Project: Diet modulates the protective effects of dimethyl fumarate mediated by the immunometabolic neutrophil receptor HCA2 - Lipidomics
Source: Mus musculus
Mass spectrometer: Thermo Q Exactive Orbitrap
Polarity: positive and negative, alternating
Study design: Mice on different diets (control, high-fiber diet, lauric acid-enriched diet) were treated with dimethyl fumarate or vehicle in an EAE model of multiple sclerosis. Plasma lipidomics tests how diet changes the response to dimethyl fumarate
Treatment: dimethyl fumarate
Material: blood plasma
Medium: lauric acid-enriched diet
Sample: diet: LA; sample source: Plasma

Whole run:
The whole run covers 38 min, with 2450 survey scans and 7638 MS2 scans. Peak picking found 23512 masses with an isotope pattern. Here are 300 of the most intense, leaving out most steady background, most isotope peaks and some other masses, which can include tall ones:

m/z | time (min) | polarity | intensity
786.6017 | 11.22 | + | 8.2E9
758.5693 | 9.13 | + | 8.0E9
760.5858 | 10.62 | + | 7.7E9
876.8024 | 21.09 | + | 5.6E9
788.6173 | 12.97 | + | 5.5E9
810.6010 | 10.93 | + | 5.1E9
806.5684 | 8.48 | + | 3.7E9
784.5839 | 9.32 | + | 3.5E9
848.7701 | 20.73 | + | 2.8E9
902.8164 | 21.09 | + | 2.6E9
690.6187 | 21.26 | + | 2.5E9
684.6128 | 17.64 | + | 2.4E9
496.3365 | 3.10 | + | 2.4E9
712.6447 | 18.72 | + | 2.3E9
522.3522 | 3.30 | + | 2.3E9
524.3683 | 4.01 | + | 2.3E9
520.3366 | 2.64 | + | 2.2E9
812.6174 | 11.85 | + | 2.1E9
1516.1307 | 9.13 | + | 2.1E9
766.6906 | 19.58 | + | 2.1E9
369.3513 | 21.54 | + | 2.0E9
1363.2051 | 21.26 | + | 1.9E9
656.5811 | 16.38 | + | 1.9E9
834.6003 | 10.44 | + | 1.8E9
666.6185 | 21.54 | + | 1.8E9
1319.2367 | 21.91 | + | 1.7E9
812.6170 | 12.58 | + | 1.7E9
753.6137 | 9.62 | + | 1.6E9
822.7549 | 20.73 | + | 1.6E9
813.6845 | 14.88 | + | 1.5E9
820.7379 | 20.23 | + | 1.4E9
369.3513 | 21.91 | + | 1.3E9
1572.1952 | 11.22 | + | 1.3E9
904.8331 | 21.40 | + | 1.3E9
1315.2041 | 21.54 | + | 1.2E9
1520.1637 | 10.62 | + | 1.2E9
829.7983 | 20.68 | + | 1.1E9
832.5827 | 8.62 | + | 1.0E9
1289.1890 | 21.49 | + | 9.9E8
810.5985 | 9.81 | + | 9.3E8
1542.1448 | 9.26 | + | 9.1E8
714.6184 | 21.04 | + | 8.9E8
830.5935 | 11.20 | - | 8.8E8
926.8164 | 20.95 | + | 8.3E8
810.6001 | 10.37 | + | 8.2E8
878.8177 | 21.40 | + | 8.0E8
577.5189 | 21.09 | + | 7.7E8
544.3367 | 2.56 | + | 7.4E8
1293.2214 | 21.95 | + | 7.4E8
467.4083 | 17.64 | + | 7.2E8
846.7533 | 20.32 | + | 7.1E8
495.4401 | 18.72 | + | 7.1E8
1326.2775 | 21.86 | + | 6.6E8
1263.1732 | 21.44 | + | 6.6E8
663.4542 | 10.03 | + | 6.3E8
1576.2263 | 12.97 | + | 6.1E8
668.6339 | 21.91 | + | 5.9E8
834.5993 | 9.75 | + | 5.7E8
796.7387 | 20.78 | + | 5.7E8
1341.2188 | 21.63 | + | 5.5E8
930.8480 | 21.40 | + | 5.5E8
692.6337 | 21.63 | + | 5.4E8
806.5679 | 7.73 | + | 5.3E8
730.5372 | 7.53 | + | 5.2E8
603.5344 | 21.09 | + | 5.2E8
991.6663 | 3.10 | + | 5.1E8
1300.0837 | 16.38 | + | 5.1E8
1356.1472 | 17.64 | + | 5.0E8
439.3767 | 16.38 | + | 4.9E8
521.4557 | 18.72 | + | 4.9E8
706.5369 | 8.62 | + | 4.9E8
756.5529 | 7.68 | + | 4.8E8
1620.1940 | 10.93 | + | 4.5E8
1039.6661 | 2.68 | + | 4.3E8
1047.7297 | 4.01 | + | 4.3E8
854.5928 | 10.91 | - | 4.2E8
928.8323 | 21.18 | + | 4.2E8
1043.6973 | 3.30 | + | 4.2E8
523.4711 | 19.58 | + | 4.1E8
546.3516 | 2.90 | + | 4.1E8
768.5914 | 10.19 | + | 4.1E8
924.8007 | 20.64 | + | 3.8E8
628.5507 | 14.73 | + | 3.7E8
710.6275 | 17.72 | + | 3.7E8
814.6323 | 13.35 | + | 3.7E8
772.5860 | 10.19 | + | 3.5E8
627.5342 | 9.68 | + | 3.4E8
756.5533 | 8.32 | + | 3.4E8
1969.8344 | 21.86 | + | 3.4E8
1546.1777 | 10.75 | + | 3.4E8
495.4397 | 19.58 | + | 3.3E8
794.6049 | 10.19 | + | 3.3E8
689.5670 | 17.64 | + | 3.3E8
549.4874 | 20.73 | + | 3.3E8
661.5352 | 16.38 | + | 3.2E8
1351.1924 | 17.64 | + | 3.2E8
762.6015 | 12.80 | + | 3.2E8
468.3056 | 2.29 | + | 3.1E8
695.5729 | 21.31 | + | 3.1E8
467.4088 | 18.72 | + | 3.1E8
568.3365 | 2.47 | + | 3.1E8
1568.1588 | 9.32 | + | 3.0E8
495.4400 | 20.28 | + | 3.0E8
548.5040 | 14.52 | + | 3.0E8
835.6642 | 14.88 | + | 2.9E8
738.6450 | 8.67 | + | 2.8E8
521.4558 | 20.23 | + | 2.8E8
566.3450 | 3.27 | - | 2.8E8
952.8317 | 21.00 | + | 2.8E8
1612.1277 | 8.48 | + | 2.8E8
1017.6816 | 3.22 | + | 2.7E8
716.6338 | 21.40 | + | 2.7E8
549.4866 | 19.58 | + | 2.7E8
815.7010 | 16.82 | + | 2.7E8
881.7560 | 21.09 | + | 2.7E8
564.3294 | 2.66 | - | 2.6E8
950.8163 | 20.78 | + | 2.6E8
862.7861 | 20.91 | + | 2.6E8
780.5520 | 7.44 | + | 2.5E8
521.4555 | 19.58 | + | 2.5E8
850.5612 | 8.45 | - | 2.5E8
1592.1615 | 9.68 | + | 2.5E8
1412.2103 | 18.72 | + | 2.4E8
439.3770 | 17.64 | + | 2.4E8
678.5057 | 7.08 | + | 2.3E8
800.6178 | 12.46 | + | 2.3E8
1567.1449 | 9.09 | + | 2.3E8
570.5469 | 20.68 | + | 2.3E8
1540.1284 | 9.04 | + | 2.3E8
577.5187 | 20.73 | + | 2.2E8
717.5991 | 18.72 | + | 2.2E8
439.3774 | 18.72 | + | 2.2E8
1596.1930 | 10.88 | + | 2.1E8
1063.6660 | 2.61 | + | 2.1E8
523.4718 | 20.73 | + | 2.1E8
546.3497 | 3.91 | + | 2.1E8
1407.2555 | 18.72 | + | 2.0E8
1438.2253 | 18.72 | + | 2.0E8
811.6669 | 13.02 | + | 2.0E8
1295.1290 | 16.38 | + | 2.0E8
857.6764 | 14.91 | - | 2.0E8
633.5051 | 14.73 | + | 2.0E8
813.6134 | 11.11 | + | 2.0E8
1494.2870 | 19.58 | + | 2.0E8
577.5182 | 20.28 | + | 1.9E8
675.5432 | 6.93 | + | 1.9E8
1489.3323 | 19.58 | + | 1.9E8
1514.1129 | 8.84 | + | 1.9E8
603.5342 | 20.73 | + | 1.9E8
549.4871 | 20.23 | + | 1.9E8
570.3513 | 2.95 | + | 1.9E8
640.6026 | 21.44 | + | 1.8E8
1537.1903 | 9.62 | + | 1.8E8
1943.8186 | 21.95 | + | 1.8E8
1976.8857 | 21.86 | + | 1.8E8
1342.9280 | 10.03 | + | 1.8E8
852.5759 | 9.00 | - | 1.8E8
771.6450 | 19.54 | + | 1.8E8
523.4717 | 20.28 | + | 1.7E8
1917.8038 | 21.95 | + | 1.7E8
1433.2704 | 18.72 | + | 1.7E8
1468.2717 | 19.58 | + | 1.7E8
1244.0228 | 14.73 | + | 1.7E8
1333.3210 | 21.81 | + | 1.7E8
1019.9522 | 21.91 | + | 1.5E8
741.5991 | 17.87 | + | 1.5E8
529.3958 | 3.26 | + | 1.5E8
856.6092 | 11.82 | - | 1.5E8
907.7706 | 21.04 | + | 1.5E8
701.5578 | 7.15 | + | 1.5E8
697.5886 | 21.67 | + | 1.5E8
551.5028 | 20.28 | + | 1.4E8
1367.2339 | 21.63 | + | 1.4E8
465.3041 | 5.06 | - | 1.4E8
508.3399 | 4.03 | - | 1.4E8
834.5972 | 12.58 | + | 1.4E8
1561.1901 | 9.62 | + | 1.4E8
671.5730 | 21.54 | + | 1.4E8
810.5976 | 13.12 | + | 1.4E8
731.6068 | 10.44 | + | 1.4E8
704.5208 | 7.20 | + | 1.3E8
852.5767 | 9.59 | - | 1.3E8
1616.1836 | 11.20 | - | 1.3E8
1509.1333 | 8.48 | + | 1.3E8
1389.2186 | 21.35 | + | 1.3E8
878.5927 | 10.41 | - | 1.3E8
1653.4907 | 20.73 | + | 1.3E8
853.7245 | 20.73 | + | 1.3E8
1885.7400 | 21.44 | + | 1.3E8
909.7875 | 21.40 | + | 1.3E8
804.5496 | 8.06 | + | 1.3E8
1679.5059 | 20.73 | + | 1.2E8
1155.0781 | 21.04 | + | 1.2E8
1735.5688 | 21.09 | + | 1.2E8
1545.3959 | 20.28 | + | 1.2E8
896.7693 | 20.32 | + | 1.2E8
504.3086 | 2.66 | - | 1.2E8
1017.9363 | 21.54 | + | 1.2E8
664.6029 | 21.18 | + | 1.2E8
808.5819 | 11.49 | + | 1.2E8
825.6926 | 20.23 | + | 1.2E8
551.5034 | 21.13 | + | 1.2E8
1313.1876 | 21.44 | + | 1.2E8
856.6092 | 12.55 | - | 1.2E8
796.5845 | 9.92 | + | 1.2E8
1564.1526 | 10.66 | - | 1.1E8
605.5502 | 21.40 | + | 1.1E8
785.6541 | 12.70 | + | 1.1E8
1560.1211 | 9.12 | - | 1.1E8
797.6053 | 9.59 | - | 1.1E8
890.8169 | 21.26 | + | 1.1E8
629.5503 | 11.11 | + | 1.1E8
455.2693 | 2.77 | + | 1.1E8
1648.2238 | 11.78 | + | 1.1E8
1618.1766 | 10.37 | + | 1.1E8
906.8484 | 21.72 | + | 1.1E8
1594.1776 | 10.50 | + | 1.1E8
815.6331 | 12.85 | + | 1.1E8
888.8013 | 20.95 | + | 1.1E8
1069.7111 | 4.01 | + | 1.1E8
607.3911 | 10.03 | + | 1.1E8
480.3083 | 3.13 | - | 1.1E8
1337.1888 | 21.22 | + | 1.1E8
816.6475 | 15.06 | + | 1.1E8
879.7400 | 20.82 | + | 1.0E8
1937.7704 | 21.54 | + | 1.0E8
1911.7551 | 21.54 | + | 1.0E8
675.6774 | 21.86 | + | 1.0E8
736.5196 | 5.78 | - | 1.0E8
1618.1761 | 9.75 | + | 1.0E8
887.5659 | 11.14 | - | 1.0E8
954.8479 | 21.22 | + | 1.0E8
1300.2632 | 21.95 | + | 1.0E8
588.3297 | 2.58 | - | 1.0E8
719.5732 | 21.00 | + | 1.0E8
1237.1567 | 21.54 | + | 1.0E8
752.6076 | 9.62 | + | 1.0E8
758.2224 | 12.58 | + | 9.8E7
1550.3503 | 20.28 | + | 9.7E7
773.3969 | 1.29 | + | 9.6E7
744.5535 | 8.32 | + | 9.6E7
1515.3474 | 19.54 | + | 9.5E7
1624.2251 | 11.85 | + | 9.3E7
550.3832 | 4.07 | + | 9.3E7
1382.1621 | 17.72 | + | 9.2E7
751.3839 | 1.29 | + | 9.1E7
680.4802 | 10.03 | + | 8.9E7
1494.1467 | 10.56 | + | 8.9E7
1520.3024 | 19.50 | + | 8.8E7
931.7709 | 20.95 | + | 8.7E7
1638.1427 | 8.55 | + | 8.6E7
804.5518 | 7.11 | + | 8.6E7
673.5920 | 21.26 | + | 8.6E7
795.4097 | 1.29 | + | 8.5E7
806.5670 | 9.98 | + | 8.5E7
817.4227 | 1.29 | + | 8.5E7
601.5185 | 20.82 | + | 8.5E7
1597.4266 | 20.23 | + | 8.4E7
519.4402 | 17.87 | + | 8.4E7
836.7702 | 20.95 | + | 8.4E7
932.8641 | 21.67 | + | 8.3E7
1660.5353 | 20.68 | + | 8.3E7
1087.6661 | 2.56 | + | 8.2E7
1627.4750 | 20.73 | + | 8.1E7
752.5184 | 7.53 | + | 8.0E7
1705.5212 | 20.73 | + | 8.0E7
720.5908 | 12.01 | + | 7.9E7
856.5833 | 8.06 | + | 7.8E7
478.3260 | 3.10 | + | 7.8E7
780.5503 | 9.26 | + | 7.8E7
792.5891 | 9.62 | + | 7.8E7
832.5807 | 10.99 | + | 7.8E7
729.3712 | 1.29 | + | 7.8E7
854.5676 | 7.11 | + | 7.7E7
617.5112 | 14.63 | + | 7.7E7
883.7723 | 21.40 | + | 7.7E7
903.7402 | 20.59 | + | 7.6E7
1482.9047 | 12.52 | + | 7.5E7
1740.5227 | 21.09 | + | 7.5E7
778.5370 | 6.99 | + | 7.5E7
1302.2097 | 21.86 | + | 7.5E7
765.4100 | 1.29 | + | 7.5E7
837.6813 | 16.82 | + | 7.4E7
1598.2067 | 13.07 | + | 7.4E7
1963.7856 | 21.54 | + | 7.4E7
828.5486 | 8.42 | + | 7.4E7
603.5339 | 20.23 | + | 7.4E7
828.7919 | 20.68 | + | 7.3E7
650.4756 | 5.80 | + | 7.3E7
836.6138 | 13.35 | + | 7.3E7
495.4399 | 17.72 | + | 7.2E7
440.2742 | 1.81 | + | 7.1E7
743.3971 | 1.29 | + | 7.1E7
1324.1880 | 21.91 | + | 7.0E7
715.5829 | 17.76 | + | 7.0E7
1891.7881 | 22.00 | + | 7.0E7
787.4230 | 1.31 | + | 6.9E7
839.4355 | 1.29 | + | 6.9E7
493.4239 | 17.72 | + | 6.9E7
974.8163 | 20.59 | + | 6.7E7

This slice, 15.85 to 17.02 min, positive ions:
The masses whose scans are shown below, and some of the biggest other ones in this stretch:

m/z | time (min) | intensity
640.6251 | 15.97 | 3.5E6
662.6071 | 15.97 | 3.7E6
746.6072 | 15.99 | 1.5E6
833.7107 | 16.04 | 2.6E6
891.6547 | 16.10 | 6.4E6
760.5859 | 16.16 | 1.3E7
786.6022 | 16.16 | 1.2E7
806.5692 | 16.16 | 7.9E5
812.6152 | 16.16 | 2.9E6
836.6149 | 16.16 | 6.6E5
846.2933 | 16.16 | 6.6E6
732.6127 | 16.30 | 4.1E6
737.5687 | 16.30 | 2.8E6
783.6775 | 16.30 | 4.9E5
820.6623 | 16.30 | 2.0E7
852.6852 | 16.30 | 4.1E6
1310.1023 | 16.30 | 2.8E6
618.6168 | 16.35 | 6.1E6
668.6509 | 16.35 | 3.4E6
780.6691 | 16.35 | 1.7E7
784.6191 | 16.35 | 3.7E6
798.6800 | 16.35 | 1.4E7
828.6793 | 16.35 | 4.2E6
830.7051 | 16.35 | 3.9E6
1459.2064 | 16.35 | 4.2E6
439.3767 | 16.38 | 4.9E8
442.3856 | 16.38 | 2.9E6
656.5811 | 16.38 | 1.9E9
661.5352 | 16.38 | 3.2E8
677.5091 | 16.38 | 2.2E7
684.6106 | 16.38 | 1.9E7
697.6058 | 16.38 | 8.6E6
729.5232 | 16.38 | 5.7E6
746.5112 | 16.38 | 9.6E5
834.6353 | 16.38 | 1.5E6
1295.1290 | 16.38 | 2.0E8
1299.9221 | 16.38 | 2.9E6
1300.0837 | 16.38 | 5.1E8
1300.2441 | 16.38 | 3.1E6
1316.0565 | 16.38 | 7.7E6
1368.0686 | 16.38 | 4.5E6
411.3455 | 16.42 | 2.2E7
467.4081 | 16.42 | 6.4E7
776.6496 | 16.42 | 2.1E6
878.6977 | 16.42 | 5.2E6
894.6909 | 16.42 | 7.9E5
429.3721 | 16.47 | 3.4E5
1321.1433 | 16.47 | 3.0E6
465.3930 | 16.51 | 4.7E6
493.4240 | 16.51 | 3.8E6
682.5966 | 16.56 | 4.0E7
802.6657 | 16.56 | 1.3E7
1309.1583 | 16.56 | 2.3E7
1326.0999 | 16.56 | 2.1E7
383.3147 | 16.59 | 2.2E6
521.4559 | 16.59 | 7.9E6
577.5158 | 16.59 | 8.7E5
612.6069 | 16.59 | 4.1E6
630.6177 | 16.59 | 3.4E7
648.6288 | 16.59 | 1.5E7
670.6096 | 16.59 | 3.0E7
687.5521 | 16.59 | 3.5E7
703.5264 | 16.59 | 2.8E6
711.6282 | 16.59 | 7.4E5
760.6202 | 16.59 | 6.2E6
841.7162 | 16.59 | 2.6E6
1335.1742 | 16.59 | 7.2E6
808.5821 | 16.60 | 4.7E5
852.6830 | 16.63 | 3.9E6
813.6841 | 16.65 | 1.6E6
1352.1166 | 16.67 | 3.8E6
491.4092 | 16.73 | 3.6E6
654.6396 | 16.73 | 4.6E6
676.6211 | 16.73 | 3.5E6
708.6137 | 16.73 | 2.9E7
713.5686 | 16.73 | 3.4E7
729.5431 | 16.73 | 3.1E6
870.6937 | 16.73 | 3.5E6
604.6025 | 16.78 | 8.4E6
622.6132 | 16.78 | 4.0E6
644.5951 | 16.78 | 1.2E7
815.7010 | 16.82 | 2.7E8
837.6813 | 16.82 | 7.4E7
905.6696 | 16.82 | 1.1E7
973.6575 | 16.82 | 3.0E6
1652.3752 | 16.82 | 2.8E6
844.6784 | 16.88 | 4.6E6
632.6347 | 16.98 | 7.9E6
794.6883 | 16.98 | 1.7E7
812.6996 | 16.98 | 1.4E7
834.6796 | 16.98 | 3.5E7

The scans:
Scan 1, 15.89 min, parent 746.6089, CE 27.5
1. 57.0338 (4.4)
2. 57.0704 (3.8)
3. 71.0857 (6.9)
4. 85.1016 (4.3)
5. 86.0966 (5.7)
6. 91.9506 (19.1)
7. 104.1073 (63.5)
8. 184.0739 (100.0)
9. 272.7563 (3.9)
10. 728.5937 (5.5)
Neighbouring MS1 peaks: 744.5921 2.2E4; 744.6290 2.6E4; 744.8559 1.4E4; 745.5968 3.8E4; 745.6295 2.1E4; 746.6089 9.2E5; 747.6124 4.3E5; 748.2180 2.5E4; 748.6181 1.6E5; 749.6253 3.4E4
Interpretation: Level 3: PC O-34:1 | C42H84NO7P | [M+H]+.
Peaks: m/z 728.5937 C42H83NO6P+ loss of H2O; m/z 184.0739 C5H15NO4P+; m/z 104.1073 C5H14NO+; m/z 86.0966 C5H12N+; m/z 85.1016 C6H13+; m/z 71.0857 C5H11+; m/z 57.0338 C3H5O+

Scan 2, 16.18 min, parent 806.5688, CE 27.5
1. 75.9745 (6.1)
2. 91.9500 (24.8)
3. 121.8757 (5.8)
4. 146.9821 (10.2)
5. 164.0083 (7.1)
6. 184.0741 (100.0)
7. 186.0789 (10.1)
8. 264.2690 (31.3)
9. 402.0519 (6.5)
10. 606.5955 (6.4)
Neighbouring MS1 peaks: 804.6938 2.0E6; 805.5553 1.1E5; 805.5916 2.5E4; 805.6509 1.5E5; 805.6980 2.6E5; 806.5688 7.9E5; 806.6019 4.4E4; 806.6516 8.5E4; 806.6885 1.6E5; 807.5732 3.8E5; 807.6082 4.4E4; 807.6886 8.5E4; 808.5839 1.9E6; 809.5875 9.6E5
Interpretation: Lipid PC 38:6 (C46H80NO8P, [M+H]+); chains and positions are not fixed. Confidence 1.00.
Peaks: m/z 264.2690 C18H34N+; m/z 184.0741 C5H15NO4P+

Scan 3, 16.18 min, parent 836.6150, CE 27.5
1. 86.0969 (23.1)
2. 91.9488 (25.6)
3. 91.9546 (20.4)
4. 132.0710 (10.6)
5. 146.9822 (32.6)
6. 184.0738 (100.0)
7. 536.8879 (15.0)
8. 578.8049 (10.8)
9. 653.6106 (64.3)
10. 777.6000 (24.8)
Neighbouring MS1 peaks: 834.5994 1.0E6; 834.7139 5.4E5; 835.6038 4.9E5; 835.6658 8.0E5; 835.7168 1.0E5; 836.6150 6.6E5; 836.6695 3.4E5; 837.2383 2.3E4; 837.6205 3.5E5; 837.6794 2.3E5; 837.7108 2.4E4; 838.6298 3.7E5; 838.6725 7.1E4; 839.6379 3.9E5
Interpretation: Probably PC 40:5, C48H86NO8P, as [M+H]+. Confidence 0.89.
Peaks: m/z 653.6106 C41H81O5+; m/z 184.0738 C5H15NO4P+; m/z 86.0969 C5H12N+

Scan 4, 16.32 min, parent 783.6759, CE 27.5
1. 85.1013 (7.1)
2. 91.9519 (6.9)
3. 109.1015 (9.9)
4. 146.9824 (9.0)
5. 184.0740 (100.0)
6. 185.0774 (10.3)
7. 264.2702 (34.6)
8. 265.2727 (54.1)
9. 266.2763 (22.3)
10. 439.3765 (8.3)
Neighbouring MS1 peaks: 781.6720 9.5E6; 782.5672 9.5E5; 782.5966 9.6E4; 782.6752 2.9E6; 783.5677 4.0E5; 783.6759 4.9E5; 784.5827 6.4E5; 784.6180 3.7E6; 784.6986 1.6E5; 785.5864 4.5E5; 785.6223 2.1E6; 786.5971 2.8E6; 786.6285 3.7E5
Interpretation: By mass alone: 109.1015 C8H13+, 85.1013 C6H13+.

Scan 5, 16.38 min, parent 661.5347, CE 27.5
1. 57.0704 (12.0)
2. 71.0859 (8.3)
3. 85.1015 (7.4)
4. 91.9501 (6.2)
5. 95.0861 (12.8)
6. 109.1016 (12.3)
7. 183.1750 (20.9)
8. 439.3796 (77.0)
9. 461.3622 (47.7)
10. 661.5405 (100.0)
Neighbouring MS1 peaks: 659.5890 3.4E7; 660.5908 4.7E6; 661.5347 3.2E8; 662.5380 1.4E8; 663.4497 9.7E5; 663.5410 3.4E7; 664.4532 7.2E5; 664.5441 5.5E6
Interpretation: Best ion formula, uncertain: C39H74NaO6+.
Peaks: m/z 661.5405 C39H74NaO6+ (precursor); m/z 461.3622 C27H50NaO4+; m/z 183.1750 C12H23O+; m/z 109.1016 C8H13+; m/z 95.0861 C7H11+; m/z 85.1015 C6H13+; m/z 71.0859 C5H11+; m/z 57.0704 C4H9+

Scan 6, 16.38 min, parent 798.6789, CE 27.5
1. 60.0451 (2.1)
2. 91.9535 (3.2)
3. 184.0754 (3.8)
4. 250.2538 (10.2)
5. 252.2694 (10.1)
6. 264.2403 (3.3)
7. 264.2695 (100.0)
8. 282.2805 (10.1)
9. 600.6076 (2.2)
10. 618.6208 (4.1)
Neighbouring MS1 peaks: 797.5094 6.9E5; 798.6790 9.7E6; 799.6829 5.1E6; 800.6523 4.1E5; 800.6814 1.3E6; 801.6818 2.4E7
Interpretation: HexCer 18:1;O2/23:0, C47H91NO8, [M+H]+; hexosylceramide by its class-specific fragments.
Peaks: m/z 618.6208 C41H80NO2+; m/z 282.2805 C18H36NO+; m/z 264.2695 C18H34N+; m/z 252.2694 C17H34N+; m/z 250.2538 C17H32N+

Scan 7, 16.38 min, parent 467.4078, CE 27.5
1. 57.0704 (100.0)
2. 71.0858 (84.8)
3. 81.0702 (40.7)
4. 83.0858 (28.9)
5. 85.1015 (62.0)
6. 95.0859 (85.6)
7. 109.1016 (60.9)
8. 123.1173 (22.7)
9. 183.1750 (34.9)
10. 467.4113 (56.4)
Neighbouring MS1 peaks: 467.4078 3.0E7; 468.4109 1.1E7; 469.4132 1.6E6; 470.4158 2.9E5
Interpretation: Best ion formula, uncertain: C29H55O4+.
Peaks: m/z 467.4113 C29H55O4+ (precursor); m/z 183.1750 C12H23O+; m/z 123.1173 C9H15+; m/z 109.1016 C8H13+; m/z 95.0859 C7H11+; m/z 85.1015 C6H13+; m/z 83.0858 C6H11+; m/z 81.0702 C6H9+; m/z 71.0858 C5H11+; m/z 57.0704 C4H9+

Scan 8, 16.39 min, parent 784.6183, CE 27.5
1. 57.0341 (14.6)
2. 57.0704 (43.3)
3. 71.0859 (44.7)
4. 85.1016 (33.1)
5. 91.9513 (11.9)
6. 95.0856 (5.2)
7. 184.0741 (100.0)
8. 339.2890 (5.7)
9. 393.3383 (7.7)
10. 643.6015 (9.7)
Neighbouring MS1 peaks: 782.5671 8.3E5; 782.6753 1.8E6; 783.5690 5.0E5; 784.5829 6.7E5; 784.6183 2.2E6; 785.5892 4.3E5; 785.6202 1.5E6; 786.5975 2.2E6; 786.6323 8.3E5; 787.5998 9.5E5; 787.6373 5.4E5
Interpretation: The ion is best explained as C45H87NO7P+.
Peaks: m/z 643.6015 C43H79O3+; m/z 393.3383 C25H45O3+; m/z 339.2890 C21H39O3+; m/z 184.0741 C5H15NO4P+; m/z 95.0856 C7H11+; m/z 85.1016 C6H13+; m/z 71.0859 C5H11+; m/z 57.0704 C4H9+; m/z 57.0341 C3H5O+

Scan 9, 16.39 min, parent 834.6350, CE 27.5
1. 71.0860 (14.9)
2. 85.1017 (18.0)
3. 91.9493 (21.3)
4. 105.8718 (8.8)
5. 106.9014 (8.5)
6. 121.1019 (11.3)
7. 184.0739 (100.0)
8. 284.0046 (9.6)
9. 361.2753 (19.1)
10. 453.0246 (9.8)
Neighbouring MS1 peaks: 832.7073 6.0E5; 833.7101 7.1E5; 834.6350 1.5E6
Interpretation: Precursor ion composition C49H89NO7P+; no structure assigned.
Peaks: m/z 361.2753 C23H37O3+; m/z 184.0739 C5H15NO4P+; m/z 121.1019 C9H13+; m/z 85.1017 C6H13+; m/z 71.0860 C5H11+

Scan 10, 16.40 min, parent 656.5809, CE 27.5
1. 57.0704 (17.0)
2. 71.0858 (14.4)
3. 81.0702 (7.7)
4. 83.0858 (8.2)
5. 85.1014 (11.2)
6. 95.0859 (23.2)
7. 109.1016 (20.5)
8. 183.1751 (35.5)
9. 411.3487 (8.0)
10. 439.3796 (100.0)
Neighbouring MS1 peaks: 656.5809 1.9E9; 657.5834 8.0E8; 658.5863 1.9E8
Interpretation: Elutes with scan 5, and together they fit one molecule, C39H74O6, as [M+Na]+ there and [M+NH4]+ here. Level 3: TG 36:0 | C39H74O6 | [M+NH4]+.
Peaks: m/z 439.3796 C27H51O4+; m/z 411.3487 C25H47O4+; m/z 183.1751 C12H23O+; m/z 109.1016 C8H13+; m/z 95.0859 C7H11+; m/z 85.1014 C6H13+; m/z 83.0858 C6H11+; m/z 81.0702 C6H9+; m/z 71.0858 C5H11+; m/z 57.0704 C4H9+

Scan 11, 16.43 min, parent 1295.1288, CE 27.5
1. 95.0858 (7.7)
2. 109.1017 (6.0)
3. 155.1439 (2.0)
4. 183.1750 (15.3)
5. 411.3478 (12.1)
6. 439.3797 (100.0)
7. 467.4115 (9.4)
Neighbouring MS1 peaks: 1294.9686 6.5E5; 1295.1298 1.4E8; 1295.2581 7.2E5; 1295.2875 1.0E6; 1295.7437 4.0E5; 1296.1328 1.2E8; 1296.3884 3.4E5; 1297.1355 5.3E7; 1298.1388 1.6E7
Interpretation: Comes out with scan 10, and together they fit one molecule, C39H74O6, as [M+NH4]+ there and [2M+NH4]+ here. So this ion is probably C78H152NO12+.
Peaks: m/z 467.4115 C29H55O4+; m/z 439.3797 C27H51O4+; m/z 411.3478 C25H47O4+; m/z 183.1750 C12H23O+; m/z 109.1017 C8H13+; m/z 95.0858 C7H11+

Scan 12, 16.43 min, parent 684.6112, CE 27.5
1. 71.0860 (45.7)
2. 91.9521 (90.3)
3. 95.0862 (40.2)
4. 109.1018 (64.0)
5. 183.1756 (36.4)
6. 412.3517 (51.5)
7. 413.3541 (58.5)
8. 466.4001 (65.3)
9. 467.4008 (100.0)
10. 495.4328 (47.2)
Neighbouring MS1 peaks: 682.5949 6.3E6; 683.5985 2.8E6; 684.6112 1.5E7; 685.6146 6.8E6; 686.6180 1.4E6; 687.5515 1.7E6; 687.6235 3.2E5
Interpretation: Composition C41H82NO6+; not identified further. Confidence 1.00.
Peaks: m/z 183.1756 C12H23O+; m/z 109.1018 C8H13+; m/z 95.0862 C7H11+; m/z 71.0860 C5H11+

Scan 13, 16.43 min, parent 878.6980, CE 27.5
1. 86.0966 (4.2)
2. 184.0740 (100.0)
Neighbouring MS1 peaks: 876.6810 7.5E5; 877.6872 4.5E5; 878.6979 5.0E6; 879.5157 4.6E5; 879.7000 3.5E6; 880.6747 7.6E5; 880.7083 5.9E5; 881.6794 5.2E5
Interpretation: Lipid PC O-44:5 (C52H96NO7P, [M+H]+); chains and positions are not fixed. Confidence 0.97.
Peaks: m/z 184.0740 C5H15NO4P+; m/z 86.0966 C5H12N+

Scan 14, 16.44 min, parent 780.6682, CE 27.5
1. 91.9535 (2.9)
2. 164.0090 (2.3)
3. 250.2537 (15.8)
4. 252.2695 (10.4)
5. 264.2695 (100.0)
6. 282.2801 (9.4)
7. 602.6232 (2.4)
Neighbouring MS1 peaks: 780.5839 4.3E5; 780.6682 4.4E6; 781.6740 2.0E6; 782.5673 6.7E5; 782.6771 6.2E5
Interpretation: Ion C47H90NO7+, likely [M+H-H2O]+ of C47H91NO8; structure open. Confidence 0.99.
Peaks: m/z 282.2801 C18H36NO+; m/z 264.2695 C18H34N+; m/z 252.2695 C17H34N+; m/z 250.2537 C17H32N+

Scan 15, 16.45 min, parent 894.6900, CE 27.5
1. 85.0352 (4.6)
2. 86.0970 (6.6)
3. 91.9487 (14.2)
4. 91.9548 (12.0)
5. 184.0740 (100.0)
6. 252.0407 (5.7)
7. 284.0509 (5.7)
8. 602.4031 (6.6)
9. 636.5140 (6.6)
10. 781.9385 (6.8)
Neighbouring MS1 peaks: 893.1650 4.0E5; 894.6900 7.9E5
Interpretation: Level 3: PC 44:4 | C52H96NO8P | [M+H]+.
Peaks: m/z 636.5140 C38H71NO4P+; m/z 184.0740 C5H15NO4P+; m/z 86.0970 C5H12N+

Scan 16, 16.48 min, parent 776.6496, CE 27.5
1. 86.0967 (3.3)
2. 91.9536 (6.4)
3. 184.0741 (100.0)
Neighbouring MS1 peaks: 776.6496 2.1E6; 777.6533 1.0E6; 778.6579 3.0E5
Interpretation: ether phosphatidylcholine; PC O-36:0; C44H90NO7P; [M+H]+.
Peaks: m/z 184.0741 C5H15NO4P+

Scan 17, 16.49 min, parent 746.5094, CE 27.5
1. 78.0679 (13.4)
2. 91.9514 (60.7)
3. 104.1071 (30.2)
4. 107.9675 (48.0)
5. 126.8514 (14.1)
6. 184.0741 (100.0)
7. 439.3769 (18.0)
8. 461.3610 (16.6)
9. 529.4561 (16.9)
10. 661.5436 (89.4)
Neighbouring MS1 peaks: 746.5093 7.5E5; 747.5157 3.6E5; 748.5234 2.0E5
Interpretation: The ion is best explained as C43H73NO7P+.
Peaks: m/z 461.3610 C29H49O4+; m/z 439.3769 C27H51O4+; m/z 184.0741 C5H15NO4P+; m/z 104.1071 C5H14NO+

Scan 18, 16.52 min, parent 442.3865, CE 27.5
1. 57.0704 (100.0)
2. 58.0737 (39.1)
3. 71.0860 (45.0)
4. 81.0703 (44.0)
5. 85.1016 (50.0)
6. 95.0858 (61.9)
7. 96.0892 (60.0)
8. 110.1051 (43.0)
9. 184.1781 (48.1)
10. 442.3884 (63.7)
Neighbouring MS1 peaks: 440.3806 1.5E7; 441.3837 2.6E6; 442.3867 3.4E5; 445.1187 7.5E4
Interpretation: By mass alone: 95.0858 C7H11+, 85.1016 C6H13+, 81.0703 C6H9+, 71.0860 C5H11+, 57.0704 C4H9+.

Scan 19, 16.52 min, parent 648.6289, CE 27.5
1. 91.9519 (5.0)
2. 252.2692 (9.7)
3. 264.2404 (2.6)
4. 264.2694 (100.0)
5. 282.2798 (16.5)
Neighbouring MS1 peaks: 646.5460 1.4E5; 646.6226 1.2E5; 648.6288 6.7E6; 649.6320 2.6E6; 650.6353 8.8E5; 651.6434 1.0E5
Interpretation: The fragments point to ceramide: Cer 18:1;O2/24:1, C42H81NO3, [M+H]+.
Peaks: m/z 282.2798 C18H36NO+; m/z 264.2694 C18H34N+; m/z 252.2692 C17H34N+

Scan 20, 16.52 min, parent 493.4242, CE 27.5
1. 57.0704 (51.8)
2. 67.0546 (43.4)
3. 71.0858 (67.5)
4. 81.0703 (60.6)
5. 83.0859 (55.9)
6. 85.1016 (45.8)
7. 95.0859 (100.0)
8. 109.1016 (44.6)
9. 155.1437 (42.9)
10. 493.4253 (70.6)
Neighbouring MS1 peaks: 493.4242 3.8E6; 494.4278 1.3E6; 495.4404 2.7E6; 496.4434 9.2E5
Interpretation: Best ion formula, uncertain: C31H57O4+.
Peaks: m/z 493.4253 C31H57O4+ (precursor); m/z 155.1437 C10H19O+; m/z 109.1016 C8H13+; m/z 95.0859 C7H11+; m/z 85.1016 C6H13+; m/z 83.0859 C6H11+; m/z 81.0703 C6H9+; m/z 71.0858 C5H11+; m/z 67.0546 C5H7+; m/z 57.0704 C4H9+

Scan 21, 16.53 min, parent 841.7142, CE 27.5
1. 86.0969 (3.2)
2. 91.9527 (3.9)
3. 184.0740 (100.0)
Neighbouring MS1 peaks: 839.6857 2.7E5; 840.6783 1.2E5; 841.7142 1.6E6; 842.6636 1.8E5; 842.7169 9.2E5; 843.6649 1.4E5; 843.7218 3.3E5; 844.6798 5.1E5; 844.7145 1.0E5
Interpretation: Level 3: SM 44:2;O2 | C49H97N2O6P | [M+H]+.
Peaks: m/z 184.0740 C5H15NO4P+

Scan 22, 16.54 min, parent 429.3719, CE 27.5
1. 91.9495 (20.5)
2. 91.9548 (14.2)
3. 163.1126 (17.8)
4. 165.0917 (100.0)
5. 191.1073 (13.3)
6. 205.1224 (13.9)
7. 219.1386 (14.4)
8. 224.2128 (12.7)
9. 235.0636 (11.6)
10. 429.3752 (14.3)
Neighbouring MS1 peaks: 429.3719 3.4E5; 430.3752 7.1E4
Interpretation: Best ion formula, uncertain: C29H49O2+. Confidence 0.55.
Peaks: m/z 429.3752 C29H49O2+ (precursor); m/z 219.1386 C14H19O2+; m/z 205.1224 C13H17O2+; m/z 191.1073 C12H15O2+; m/z 165.0917 C10H13O2+; m/z 163.1126 C11H15O+

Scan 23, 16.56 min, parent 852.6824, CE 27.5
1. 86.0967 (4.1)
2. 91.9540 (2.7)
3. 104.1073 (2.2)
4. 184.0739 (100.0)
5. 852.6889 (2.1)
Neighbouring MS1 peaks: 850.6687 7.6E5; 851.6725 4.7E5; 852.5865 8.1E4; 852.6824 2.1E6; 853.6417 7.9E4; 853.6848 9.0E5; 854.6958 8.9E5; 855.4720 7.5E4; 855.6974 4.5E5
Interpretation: Level 3: PC O-42:4 | C50H94NO7P | [M+H]+. Sum composition; the individual chains are not resolved.
Peaks: m/z 852.6889 C50H95NO7P+ (precursor); m/z 184.0739 C5H15NO4P+; m/z 86.0967 C5H12N+

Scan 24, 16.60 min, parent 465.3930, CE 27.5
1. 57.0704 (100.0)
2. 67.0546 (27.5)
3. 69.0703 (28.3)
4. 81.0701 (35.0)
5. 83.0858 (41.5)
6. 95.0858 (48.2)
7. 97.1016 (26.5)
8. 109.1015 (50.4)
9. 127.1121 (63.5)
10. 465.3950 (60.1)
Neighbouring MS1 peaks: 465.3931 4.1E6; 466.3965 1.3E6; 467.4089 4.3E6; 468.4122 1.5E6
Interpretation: Ion C29H53O4+, likely [M+H-H2O]+ of C29H54O5; structure open. Confidence 0.96.
Peaks: m/z 465.3950 C29H53O4+ (precursor); m/z 127.1121 C8H15O+; m/z 109.1015 C8H13+; m/z 97.1016 C7H13+; m/z 95.0858 C7H11+; m/z 83.0858 C6H11+; m/z 81.0701 C6H9+; m/z 69.0703 C5H9+; m/z 67.0546 C5H7+; m/z 57.0704 C4H9+

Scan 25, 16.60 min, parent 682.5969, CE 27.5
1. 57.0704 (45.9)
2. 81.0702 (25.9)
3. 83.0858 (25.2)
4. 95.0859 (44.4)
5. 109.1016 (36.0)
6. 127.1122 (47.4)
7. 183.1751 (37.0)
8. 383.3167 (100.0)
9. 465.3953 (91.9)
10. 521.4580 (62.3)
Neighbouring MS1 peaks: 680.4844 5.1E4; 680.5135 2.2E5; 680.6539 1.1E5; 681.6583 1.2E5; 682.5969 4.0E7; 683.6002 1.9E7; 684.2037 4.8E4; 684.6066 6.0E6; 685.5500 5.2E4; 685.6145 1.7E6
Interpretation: Lipid: TG 38:1 (C41H76O6, [M+NH4]+).
Peaks: m/z 521.4580 C33H61O4+; m/z 465.3953 C29H53O4+; m/z 383.3167 C23H43O4+; m/z 183.1751 C12H23O+; m/z 127.1122 C8H15O+; m/z 109.1016 C8H13+; m/z 95.0859 C7H11+; m/z 83.0858 C6H11+; m/z 81.0702 C6H9+; m/z 57.0704 C4H9+

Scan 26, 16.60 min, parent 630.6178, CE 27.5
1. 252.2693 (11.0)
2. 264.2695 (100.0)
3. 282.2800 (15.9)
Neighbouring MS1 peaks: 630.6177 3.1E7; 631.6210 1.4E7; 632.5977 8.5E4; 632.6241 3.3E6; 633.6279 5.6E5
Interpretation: ceramide; Cer 18:1;O2/24:1; C42H81NO3; [M+H-H2O]+.
Peaks: m/z 282.2800 C18H36NO+; m/z 264.2695 C18H34N+; m/z 252.2693 C17H34N+

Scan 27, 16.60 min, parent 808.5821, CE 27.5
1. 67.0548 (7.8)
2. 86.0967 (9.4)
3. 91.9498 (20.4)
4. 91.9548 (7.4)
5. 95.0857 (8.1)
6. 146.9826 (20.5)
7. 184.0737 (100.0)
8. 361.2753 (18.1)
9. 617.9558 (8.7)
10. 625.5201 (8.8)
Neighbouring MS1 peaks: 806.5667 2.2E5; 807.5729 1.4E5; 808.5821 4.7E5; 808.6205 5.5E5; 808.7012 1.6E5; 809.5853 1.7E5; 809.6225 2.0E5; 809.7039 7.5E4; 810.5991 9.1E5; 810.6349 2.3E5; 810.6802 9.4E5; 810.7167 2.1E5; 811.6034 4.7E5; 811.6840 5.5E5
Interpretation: Composition C44H84NNaO8P+; not identified further. Another ion of the same compound would help confirm this. Confidence 0.98.
Peaks: m/z 146.9826 C2H5NaO4P+; m/z 95.0857 C7H11+; m/z 86.0967 C5H12N+; m/z 67.0548 C5H7+

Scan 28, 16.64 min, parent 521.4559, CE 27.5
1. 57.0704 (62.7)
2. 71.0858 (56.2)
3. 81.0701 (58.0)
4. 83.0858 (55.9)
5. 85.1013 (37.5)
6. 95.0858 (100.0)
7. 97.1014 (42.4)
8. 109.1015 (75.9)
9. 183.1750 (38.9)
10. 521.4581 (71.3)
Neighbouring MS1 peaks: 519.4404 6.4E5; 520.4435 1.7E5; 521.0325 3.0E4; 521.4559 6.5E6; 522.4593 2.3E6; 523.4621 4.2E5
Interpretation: Ion C33H61O4+, likely [M+H-H2O]+ of C33H62O5; structure open. Confidence 0.97.
Peaks: m/z 521.4581 C33H61O4+ (precursor); m/z 183.1750 C12H23O+; m/z 109.1015 C8H13+; m/z 97.1014 C7H13+; m/z 95.0858 C7H11+; m/z 85.1013 C6H13+; m/z 83.0858 C6H11+; m/z 81.0701 C6H9+; m/z 71.0858 C5H11+; m/z 57.0704 C4H9+

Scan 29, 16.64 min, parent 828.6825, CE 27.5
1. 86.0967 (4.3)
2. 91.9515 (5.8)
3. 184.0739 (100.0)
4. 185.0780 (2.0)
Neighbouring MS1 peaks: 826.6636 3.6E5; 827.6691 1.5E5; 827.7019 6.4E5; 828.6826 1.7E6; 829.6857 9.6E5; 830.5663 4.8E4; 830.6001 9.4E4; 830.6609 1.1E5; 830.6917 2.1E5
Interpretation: ether phosphatidylcholine; PC O-40:2; C48H94NO7P; [M+H]+. Sum composition; the individual chains are not resolved.
Peaks: m/z 184.0739 C5H15NO4P+; m/z 86.0967 C5H12N+

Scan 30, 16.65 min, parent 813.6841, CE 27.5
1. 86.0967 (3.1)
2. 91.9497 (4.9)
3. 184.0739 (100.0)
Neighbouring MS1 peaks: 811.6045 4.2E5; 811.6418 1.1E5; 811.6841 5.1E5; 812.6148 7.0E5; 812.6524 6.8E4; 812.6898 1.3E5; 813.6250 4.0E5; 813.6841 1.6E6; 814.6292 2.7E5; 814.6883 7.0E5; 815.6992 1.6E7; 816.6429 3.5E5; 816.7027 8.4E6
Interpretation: Lipid: SM 42:2;O2 (C47H93N2O6P, [M+H]+).
Peaks: m/z 184.0739 C5H15NO4P+

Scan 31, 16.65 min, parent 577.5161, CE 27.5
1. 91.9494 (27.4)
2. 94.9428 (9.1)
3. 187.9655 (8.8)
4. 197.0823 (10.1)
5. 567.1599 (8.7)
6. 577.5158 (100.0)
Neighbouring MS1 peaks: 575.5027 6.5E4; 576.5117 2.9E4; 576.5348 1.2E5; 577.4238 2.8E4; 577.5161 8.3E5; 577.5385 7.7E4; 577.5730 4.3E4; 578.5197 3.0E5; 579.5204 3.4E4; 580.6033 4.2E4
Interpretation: Likely inorganic or metal-containing ion. Confidence 0.65.

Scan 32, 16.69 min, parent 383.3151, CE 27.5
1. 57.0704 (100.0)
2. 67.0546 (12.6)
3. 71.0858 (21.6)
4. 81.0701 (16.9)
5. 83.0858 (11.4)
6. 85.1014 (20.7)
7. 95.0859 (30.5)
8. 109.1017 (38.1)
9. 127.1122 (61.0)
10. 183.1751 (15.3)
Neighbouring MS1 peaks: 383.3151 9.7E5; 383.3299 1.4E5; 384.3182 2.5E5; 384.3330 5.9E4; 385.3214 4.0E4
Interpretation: Best ion formula, uncertain: C23H43O4+.
Peaks: m/z 183.1751 C12H23O+; m/z 127.1122 C8H15O+; m/z 109.1017 C8H13+; m/z 95.0859 C7H11+; m/z 85.1014 C6H13+; m/z 83.0858 C6H11+; m/z 81.0701 C6H9+; m/z 71.0858 C5H11+; m/z 67.0546 C5H7+; m/z 57.0704 C4H9+

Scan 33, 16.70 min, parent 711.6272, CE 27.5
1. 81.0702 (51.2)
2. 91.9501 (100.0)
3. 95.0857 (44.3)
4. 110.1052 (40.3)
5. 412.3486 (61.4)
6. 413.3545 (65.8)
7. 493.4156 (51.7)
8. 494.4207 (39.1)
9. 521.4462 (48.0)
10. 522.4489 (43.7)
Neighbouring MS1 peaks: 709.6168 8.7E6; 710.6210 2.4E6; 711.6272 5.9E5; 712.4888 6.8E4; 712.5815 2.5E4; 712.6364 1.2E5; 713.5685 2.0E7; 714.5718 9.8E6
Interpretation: By mass alone: 95.0857 C7H11+, 81.0702 C6H9+.

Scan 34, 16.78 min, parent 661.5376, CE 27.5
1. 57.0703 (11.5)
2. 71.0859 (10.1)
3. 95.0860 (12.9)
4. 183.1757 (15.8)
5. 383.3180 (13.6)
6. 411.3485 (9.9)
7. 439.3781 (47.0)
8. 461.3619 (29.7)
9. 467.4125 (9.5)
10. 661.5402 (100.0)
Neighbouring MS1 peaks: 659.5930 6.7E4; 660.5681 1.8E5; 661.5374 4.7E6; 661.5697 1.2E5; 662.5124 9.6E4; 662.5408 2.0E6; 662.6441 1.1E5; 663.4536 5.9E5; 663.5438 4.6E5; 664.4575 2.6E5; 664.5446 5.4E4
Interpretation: This mass peaks at the same time as that of scan 10, and together they fit one molecule, C39H74O6, as [M+NH4]+ there and [M+Na]+ here. So this ion is probably C39H74NaO6+.
Peaks: m/z 661.5402 C39H74NaO6+ (precursor); m/z 461.3619 C27H50NaO4+; m/z 383.3180 C23H43O4+; m/z 183.1757 C12H23O+; m/z 95.0860 C7H11+; m/z 71.0859 C5H11+; m/z 57.0703 C4H9+

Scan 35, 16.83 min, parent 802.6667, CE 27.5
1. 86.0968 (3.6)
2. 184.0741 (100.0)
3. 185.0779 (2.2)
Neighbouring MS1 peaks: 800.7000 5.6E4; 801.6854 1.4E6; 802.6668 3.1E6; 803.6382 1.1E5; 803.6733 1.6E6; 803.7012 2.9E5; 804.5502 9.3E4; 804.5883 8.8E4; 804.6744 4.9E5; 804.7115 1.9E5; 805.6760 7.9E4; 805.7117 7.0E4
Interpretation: Level 3: PC O-38:1 | C46H92NO7P | [M+H]+.
Peaks: m/z 184.0741 C5H15NO4P+

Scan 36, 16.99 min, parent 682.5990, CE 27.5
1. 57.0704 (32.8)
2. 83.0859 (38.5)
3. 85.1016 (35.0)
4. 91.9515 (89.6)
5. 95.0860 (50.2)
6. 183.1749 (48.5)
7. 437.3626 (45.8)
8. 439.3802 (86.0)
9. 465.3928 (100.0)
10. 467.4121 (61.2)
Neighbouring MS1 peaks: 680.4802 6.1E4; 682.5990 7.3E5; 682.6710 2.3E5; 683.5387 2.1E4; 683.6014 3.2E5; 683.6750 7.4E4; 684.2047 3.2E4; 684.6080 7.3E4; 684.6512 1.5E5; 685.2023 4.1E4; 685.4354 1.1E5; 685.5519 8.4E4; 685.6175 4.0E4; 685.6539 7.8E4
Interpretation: Composition C41H80NO6+; not identified further. Confidence 0.99.
Peaks: m/z 467.4121 C29H55O4+; m/z 465.3928 C29H53O4+; m/z 439.3802 C27H51O4+; m/z 437.3626 C27H49O4+; m/z 183.1749 C12H23O+; m/z 95.0860 C7H11+; m/z 85.1016 C6H13+; m/z 83.0859 C6H11+; m/z 57.0704 C4H9+

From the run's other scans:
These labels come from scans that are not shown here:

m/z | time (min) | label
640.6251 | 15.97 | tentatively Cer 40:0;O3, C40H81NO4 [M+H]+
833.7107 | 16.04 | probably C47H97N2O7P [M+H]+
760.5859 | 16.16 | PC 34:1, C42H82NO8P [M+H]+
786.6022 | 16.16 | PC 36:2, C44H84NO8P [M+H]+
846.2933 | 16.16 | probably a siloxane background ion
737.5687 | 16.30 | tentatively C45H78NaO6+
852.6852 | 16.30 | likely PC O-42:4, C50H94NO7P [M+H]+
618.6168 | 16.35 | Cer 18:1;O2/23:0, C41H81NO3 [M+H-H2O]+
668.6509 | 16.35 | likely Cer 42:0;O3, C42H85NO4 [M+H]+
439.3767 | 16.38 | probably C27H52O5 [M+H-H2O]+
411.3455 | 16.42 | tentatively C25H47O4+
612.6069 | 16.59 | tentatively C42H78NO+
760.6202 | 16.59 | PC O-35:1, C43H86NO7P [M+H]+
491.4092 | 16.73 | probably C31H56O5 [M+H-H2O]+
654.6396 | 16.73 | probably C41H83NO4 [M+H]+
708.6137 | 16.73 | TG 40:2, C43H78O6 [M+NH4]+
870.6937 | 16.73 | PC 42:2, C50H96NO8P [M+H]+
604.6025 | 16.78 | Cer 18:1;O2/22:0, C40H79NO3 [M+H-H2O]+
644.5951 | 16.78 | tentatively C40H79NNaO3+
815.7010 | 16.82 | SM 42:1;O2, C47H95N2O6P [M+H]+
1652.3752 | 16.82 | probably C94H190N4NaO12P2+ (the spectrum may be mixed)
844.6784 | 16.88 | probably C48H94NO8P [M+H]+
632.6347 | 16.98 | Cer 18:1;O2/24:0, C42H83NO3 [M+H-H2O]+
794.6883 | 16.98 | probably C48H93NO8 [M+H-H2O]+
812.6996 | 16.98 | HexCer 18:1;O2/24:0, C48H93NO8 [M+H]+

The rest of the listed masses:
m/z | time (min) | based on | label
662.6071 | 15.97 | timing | probably [M+Na]+ of the molecule that gives 640.6251 (tentatively Cer 40:0;O3)
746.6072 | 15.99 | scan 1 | PC O-34:1, C42H84NO7P [M+H]+
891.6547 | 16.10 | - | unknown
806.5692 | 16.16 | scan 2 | PC 38:6, C46H80NO8P [M+H]+
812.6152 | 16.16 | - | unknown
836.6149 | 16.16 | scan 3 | likely PC 40:5, C48H86NO8P [M+H]+
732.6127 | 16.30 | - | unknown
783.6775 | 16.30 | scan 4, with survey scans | probably an isotope peak of 780.6691
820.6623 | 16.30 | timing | probably [M+Na]+ of the molecule that gives 798.6800 (HexCer 18:1;O2/23:0)
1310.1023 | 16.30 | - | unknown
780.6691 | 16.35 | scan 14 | probably C47H91NO8 [M+H-H2O]+
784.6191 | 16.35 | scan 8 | C45H87NO7P+
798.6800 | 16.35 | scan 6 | HexCer 18:1;O2/23:0, C47H91NO8 [M+H]+
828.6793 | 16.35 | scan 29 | PC O-40:2, C48H94NO7P [M+H]+
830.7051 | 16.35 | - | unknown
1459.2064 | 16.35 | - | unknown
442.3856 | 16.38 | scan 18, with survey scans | probably an isotope peak of 439.3767
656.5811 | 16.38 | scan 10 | TG 36:0, C39H74O6 [M+NH4]+
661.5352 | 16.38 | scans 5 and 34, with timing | probably [M+Na]+ of the molecule that gives 656.5811 (TG 36:0)
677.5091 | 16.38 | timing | probably [M+K]+ of the molecule that gives 656.5811 (TG 36:0)
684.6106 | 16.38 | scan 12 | C41H82NO6+
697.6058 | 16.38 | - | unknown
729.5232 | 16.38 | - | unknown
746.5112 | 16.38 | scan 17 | C43H73NO7P+
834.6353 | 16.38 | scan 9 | C49H89NO7P+
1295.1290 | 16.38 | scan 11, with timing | probably [2M+NH4]+ of the molecule that gives 656.5811 (TG 36:0)
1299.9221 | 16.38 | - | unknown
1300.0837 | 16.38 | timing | probably [2M+Na]+ of the molecule that gives 656.5811 (TG 36:0)
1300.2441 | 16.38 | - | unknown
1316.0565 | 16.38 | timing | probably [2M+K]+ of the molecule that gives 656.5811 (TG 36:0)
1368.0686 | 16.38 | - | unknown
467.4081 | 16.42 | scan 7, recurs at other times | tentatively C29H55O4+ (perhaps background, or a peak's tail)
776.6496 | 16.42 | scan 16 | PC O-36:0, C44H90NO7P [M+H]+
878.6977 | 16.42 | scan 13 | PC O-44:5, C52H96NO7P [M+H]+
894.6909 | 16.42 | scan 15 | PC 44:4, C52H96NO8P [M+H]+
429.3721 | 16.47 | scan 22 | tentatively C29H49O2+
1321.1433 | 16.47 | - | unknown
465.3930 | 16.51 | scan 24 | probably C29H54O5 [M+H-H2O]+
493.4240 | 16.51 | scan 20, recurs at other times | tentatively C31H57O4+ (perhaps background, or a peak's tail)
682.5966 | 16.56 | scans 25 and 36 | TG 38:1, C41H76O6 [M+NH4]+
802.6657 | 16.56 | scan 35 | PC O-38:1, C46H92NO7P [M+H]+
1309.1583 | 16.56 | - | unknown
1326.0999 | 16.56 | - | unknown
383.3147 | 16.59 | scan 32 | tentatively C23H43O4+
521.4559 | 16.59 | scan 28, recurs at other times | probably C33H62O5 [M+H-H2O]+ (perhaps background, or a peak's tail)
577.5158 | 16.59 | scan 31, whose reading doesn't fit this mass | unknown
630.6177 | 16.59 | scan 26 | Cer 18:1;O2/24:1, C42H81NO3 [M+H-H2O]+
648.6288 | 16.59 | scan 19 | Cer 18:1;O2/24:1, C42H81NO3 [M+H]+
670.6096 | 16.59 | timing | probably [M+Na]+ of the molecule that gives 648.6288 (Cer 18:1;O2/24:1)
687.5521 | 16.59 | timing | probably [M+Na]+ of the molecule that gives 682.5966 (TG 38:1)
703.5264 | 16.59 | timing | probably [M+K]+ of the molecule that gives 682.5966 (TG 38:1)
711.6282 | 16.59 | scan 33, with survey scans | probably an isotope peak of 710.6282
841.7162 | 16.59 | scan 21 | SM 44:2;O2, C49H97N2O6P [M+H]+
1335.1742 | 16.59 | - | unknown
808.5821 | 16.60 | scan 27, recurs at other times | probably C44H84NNaO8P+ (perhaps background, or a peak's tail)
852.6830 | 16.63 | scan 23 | PC O-42:4, C50H94NO7P [M+H]+
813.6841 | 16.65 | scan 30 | SM 42:2;O2, C47H93N2O6P [M+H]+
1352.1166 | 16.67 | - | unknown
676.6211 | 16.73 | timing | probably [M+Na]+ of the molecule that gives 654.6396 (C41H83NO4)
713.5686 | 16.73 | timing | probably [M+Na]+ of the molecule that gives 708.6137 (TG 40:2)
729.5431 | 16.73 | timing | probably [M+K]+ of the molecule that gives 708.6137 (TG 40:2)
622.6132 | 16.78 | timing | probably [M+H]+ of the molecule that gives 604.6025 (Cer 18:1;O2/22:0)
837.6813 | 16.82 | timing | probably [M+Na]+ of the molecule that gives 815.7010 (SM 42:1;O2)
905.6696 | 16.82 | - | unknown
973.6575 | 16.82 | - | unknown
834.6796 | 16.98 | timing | probably [M+Na]+ of the molecule that gives 812.6996 (HexCer 18:1;O2/24:0)

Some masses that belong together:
- At 15.97 min, 2 masses probably come from one molecule, tentatively Cer 40:0;O3 (C40H81NO4): 640.6251 [M+H]+ and 662.6071 [M+Na]+.
- At 16.35 min, 2 masses probably come from one molecule, HexCer 18:1;O2/23:0 (C47H91NO8): 798.6800 [M+H]+ and 820.6623 [M+Na]+.
- At 16.38 min, 6 masses probably come from one molecule, TG 36:0 (C39H74O6): 656.5811 [M+NH4]+, 661.5352 [M+Na]+, 677.5091 [M+K]+, 1300.0837 [2M+Na]+, 1295.1290 [2M+NH4]+ and 1316.0565 [2M+K]+.
- At 16.56 min, 3 masses probably come from one molecule, TG 38:1 (C41H76O6): 682.5966 [M+NH4]+, 687.5521 [M+Na]+ and 703.5264 [M+K]+.
- At 16.59 min, 2 masses probably come from one molecule, Cer 18:1;O2/24:1 (C42H81NO3): 648.6288 [M+H]+ and 670.6096 [M+Na]+.
- At 16.73 min, 3 masses probably come from one molecule, TG 40:2 (C43H78O6): 708.6137 [M+NH4]+, 713.5686 [M+Na]+ and 729.5431 [M+K]+.
- At 16.73 min, 2 masses probably come from one molecule, C41H83NO4: 654.6396 [M+H]+ and 676.6211 [M+Na]+.
- At 16.78 min, 2 masses probably come from one molecule, Cer 18:1;O2/22:0 (C40H79NO3): 604.6025 [M+H-H2O]+ and 622.6132 [M+H]+.
- At 16.82 min, 2 masses probably come from one molecule, SM 42:1;O2 (C47H95N2O6P): 815.7010 [M+H]+ and 837.6813 [M+Na]+.
- At 16.98 min, 2 masses probably come from one molecule, HexCer 18:1;O2/24:0 (C48H93NO8): 812.6996 [M+H]+ and 834.6796 [M+Na]+.